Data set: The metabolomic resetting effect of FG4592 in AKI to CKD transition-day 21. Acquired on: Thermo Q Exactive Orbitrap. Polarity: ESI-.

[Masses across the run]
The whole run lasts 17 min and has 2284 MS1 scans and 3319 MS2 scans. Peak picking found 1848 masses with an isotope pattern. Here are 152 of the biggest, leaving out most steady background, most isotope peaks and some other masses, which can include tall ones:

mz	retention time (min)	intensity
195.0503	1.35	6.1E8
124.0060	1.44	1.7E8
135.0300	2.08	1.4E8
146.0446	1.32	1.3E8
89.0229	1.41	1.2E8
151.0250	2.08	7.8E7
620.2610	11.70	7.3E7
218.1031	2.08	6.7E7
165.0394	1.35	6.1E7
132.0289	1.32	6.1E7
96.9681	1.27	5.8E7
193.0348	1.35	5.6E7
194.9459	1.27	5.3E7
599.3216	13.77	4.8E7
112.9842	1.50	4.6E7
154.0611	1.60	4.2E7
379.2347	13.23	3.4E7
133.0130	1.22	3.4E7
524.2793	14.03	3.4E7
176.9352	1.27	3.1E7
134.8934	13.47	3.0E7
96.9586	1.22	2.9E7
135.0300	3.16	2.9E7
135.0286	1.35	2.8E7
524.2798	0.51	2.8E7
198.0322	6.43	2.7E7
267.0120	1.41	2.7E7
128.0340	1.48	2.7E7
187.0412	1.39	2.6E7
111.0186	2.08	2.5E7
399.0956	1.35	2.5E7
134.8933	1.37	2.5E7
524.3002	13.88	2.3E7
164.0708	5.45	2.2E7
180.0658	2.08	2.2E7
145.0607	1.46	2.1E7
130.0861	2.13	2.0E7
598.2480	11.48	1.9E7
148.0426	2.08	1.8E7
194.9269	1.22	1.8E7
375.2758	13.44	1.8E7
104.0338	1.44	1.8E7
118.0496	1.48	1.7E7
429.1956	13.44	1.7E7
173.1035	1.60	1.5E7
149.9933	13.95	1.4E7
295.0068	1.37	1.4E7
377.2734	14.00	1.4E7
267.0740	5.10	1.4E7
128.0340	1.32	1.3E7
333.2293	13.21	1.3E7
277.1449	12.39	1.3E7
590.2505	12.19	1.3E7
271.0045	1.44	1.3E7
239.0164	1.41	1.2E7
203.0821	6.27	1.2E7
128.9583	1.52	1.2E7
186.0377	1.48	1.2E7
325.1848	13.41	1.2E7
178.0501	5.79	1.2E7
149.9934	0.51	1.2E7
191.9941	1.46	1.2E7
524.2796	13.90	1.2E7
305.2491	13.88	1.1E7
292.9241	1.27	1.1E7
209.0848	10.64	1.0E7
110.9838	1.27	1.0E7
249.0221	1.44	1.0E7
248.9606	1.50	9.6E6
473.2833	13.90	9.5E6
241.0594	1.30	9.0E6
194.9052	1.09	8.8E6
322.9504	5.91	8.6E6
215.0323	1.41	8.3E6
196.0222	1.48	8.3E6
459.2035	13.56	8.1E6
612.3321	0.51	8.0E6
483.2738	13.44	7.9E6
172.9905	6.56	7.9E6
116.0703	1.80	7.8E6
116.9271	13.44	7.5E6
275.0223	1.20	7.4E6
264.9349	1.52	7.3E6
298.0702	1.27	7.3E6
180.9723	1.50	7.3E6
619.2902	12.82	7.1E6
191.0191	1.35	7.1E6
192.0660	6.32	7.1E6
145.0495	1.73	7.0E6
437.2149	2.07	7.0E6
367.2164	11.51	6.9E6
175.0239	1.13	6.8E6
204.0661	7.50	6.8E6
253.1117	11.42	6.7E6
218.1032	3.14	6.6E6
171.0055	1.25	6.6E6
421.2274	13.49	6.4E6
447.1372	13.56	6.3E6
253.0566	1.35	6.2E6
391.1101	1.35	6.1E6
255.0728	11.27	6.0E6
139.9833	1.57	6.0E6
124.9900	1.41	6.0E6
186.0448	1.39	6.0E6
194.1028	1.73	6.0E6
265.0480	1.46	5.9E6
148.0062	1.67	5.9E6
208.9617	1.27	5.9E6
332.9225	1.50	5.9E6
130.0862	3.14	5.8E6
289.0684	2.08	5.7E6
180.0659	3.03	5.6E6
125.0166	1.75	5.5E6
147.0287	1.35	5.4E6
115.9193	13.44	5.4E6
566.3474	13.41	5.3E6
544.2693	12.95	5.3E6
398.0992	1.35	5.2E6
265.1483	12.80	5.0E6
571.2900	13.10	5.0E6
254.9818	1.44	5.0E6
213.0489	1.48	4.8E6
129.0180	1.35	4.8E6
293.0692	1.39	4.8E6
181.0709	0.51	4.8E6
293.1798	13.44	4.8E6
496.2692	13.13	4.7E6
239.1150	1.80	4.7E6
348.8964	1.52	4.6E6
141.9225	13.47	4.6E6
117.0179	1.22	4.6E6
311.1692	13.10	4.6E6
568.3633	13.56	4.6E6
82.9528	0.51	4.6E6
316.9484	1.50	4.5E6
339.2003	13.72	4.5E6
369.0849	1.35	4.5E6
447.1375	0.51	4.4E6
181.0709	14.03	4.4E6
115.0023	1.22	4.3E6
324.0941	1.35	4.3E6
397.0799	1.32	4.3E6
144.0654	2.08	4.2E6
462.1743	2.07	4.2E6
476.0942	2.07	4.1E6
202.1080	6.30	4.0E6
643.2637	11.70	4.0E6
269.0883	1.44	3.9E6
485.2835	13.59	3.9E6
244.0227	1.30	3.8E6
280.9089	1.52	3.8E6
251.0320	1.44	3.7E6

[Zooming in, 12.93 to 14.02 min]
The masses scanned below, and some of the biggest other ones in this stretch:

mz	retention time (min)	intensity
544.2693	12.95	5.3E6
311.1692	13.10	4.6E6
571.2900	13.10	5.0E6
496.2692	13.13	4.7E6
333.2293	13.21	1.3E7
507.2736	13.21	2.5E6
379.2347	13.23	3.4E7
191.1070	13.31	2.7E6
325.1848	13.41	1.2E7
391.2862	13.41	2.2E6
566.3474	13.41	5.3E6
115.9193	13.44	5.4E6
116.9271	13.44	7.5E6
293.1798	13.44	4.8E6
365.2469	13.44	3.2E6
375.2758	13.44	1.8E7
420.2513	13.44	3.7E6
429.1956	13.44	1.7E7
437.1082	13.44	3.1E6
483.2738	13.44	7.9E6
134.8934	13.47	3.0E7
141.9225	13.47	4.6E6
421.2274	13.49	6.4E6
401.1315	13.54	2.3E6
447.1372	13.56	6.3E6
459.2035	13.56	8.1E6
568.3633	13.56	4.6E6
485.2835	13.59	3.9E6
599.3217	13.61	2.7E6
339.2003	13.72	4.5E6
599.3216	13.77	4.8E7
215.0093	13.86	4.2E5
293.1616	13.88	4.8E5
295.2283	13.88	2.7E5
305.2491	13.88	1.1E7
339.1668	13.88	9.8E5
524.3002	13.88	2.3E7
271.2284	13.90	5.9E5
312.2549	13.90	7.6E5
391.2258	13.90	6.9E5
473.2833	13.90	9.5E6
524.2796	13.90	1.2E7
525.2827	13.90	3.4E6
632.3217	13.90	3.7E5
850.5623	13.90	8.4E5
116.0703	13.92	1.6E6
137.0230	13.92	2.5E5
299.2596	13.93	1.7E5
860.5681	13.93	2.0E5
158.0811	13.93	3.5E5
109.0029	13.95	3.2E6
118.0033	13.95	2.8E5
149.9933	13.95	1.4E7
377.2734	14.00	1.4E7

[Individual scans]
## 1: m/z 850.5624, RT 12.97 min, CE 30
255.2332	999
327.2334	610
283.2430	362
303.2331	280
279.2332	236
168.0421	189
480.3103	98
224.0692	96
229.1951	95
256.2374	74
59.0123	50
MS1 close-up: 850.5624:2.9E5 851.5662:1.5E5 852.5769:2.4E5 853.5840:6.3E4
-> Lipid PC 38:6 (C46H80NO8P, [M+HCOO]-); chains and positions are not fixed. Confidence 0.90.
Fragment ions: 327.2334 C22H31O2- | 303.2331 C20H31O2- | 283.2430 C21H31- | 279.2332 C18H31O2- | 255.2332 C16H31O2- | 229.1951 C17H25- | 59.0123 C2H3O2-

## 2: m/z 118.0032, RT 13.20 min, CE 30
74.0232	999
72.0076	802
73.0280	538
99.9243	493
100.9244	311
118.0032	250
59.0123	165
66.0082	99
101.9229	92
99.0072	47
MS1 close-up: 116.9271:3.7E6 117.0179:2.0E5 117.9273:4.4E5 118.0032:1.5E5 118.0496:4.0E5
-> No confident match or formula. The spectrum may be mixed.

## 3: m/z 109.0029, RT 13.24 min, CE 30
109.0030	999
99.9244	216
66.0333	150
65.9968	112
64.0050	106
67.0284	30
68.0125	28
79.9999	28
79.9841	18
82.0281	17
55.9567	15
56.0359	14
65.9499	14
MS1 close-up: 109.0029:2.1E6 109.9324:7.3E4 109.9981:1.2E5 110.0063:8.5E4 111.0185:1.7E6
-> Mass differences fit HNCO to 65.9968.

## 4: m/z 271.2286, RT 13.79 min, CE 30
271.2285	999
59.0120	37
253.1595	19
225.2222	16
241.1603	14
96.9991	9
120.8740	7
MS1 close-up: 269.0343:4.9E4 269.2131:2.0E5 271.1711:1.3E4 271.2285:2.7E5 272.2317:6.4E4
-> Mass differences fit CH2O2 to 225.2222. Small ions: 59.0120 C2H3O2-.

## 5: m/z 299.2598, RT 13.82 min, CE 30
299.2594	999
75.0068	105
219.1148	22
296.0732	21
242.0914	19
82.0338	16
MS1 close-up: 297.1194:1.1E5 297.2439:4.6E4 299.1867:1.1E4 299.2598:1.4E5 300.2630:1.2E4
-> Ion formula probably C18H35O3-. Confidence 0.51.
Fragment ions: 299.2594 C18H35O3- (precursor) | 75.0068 C2H3O3-
Chance of each structure for C18H36O3 [M-H]-: 0.11 2-hydroxyoctadecanoate, CCCCCCCCCCCCCCCCC(O)C(=O)O | 0.89 not listed

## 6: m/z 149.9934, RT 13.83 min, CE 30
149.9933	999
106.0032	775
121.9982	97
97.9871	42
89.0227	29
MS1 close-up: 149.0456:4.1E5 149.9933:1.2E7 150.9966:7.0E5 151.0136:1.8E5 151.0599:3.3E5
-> C5N3O3-; most likely C5HN3O3 as [M-H]-. No structure assigned. Confidence 0.85.
Fragment ions: 149.9933 C5N3O3- (precursor) | 121.9982 C4N3O2- (CO lost) | 106.0032 C4N3O- (CO2 lost)
Chance of each structure for C5HN3O3 [M-H]-: 0.06 [1,3]oxazolo[5,4-d]pyrimidine-2,5-dione, O=C1N=CC2=NC(=O)OC2=N1 | 0.05 [1,2]oxazolo[3,4-d]pyridazine-3,7-dione, O=C1N=NC=C2C(=O)ON=C12 | 0.89 not listed

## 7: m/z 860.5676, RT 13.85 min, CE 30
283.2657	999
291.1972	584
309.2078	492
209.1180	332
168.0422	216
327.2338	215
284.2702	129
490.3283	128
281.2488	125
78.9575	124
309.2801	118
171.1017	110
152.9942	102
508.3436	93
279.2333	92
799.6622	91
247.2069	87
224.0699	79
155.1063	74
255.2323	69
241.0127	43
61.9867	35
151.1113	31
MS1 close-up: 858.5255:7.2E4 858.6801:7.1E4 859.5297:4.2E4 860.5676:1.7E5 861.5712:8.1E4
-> Ion formula probably C45H83NO12P-. Another ion of the same compound would help confirm this. Confidence 0.55.
Fragment ions: 508.3436 C25H50NO9- | 309.2801 C20H37O2- | 281.2488 C18H33O2- | 279.2333 C18H31O2- | 255.2323 C16H31O2- | 247.2069 C17H27O- | 224.0699 C14H10NO2- | 209.1180 C12H17O3- | 171.1017 C9H15O3- | 155.1063 C9H15O2- | 152.9942 C3H6O5P- | 78.9575 O3P-

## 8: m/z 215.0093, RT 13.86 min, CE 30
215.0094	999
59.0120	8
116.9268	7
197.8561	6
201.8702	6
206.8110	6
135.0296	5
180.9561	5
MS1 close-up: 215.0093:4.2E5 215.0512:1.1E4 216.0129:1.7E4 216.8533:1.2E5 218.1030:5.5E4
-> Likely inorganic or metal-containing ion. Confidence 0.65.

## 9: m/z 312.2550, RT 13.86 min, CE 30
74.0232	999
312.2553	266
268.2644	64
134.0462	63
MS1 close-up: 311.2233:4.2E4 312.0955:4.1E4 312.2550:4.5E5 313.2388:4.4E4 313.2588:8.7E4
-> Likely N-palmitoylglycine, CCCCCCCCCCCCCCCC(=O)NCC(=O)O or a close isomer (C18H35NO3, [M-H]-). Confidence 0.86. Likely class: Carboxylic acids and derivatives. This scan alone may not settle the call.
Fragment ions: 268.2644 C17H34NO- (CO2 lost) | 74.0232 C2H4NO2-

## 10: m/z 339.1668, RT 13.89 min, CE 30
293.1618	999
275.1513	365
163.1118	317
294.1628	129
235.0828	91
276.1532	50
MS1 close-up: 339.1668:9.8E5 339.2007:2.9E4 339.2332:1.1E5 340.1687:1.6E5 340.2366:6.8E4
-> Mass differences fit CH2O2 to 293.1618, CH2O2 + H2O to 275.1513. Ranked ion formulas (unconfirmed): C15H23N4O5- 0.28; C20H23N2O3- 0.26.

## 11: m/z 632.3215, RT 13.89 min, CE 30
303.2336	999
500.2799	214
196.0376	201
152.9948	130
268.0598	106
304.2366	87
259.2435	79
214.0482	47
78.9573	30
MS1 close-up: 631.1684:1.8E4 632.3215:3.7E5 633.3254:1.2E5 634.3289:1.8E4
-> Ion formula probably C30H51NO11P-. Another ion of the same compound would help confirm this. Confidence 0.67.
Fragment ions: 268.0598 C15H10NO4- | 259.2435 C19H31- | 152.9948 C3H6O5P-

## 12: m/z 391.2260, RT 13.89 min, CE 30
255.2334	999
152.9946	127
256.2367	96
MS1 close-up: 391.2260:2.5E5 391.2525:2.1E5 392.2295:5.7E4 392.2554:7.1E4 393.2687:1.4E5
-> C19H36O6P-; most likely C19H37O6P as [M-H]-. No structure assigned. Confidence 0.83. Likely class: Glycerophospholipids.
Fragment ions: 255.2334 C16H31O2- | 152.9946 C3H6O5P-
Chance of each structure for C19H37O6P [M-H]-: 0.48 CPA(16:0/0:0), CCCCCCCCCCCCCCCC(=O)OCC1COP(=O)(O)O1 | 0.52 not listed

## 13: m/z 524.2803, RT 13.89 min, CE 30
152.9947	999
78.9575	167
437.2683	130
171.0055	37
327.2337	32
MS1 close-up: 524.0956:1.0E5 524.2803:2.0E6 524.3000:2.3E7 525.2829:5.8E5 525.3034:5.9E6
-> C27H43NO7P-; most likely C27H44NO7P as [M-H]-. No structure assigned. Confidence 0.85. Likely class: Glycerophospholipids. The spectrum may be mixed.
Fragment ions: 152.9947 C3H6O5P- | 78.9575 O3P-

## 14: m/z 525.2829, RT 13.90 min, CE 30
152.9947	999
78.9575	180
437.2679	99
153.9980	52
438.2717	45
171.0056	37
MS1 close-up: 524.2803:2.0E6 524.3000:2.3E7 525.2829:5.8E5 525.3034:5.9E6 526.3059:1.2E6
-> C27H43NO7P-; most likely C27H44NO7P as [M-H]-. No structure assigned. Confidence 0.79. Likely class: Glycerophospholipids. What was isolated is the M+1 isotope of that ion. The spectrum may be mixed.

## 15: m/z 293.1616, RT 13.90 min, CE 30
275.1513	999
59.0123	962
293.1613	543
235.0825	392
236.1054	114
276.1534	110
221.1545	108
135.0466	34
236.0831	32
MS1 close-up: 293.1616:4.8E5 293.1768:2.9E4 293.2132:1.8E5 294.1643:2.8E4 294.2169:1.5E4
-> Mass differences fit H2O to 275.1513. Ranked ion formulas (unconfirmed): C14H21N4O3- 0.88. The first would be C14H22N4O3 as [M-H]-. Assuming C14H21N4O3-: fragments: 275.1513 C14H19N4O2-, 235.0825 C10H11N4O3-, 59.0123 C2H3O2-.

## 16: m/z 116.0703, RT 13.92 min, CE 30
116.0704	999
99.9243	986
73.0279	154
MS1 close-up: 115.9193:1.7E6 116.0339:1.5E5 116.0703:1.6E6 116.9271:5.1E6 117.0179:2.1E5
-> The ion is C5H10NO2-. The spectrum may be mixed.

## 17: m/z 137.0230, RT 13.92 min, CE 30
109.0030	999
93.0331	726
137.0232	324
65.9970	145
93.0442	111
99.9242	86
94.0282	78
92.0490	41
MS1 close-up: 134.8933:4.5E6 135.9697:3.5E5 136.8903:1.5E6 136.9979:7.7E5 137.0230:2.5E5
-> C7H5O3-; most likely C7H6O3 as [M-H]-. No structure assigned. The spectrum may be mixed.

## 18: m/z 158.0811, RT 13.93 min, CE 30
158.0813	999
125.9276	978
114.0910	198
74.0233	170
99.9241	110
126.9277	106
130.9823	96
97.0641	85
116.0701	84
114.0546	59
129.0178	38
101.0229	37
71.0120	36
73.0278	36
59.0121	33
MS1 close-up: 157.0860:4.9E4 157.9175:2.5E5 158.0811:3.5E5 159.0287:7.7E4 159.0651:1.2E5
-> Ion formula probably C7H12NO3-.

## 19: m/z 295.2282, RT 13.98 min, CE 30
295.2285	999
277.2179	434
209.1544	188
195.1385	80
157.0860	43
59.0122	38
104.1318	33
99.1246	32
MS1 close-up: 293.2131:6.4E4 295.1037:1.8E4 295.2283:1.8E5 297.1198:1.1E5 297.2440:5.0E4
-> The ion is C18H31O3-.

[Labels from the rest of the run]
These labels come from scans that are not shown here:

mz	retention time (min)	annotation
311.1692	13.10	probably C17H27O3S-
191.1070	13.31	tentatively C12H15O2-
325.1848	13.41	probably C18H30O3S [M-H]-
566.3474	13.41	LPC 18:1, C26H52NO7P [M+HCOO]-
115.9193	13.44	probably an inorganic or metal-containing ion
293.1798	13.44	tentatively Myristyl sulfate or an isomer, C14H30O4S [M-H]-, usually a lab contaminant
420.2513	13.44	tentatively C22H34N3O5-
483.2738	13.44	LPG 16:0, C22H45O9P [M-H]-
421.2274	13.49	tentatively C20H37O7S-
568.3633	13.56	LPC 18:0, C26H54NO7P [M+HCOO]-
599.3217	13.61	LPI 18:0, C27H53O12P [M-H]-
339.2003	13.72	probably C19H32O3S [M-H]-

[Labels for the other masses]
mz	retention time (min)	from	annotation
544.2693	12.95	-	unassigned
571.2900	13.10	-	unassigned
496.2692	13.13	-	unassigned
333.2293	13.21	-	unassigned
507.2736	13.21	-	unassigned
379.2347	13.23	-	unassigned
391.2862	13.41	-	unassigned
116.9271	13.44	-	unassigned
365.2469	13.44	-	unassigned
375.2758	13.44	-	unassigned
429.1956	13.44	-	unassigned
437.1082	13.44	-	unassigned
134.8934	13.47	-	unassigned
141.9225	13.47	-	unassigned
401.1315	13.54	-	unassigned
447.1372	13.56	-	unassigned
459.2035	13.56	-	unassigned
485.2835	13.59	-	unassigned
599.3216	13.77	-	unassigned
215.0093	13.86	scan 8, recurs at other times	probably an inorganic or metal-containing ion (perhaps background, or a peak's tail)
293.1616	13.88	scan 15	unassigned
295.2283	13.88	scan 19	probably C18H31O3-
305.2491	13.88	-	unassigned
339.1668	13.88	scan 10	unassigned
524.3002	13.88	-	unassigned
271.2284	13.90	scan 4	unassigned
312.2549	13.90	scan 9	likely N-palmitoylglycine or an isomer, C18H35NO3 [M-H]-
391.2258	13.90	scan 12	probably C19H37O6P [M-H]-
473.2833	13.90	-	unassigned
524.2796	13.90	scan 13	probably C27H44NO7P [M-H]- (the spectrum may be mixed)
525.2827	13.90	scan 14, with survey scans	probably an isotope peak of 524.2796
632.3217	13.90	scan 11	tentatively C30H51NO11P-
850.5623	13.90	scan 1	PC 38:6, C46H80NO8P [M+HCOO]-
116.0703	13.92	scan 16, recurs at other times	probably C5H10NO2- (the spectrum may be mixed) (perhaps background, or a peak's tail)
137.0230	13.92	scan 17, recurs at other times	probably C7H6O3 [M-H]- (the spectrum may be mixed) (perhaps background, or a peak's tail)
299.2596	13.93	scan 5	tentatively C18H35O3-
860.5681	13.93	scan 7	tentatively C45H83NO12P-
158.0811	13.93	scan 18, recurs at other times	tentatively C7H12NO3- (perhaps background, or a peak's tail)
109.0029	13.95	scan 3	unassigned
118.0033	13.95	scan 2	unassigned
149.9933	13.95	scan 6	probably C5HN3O3 [M-H]-
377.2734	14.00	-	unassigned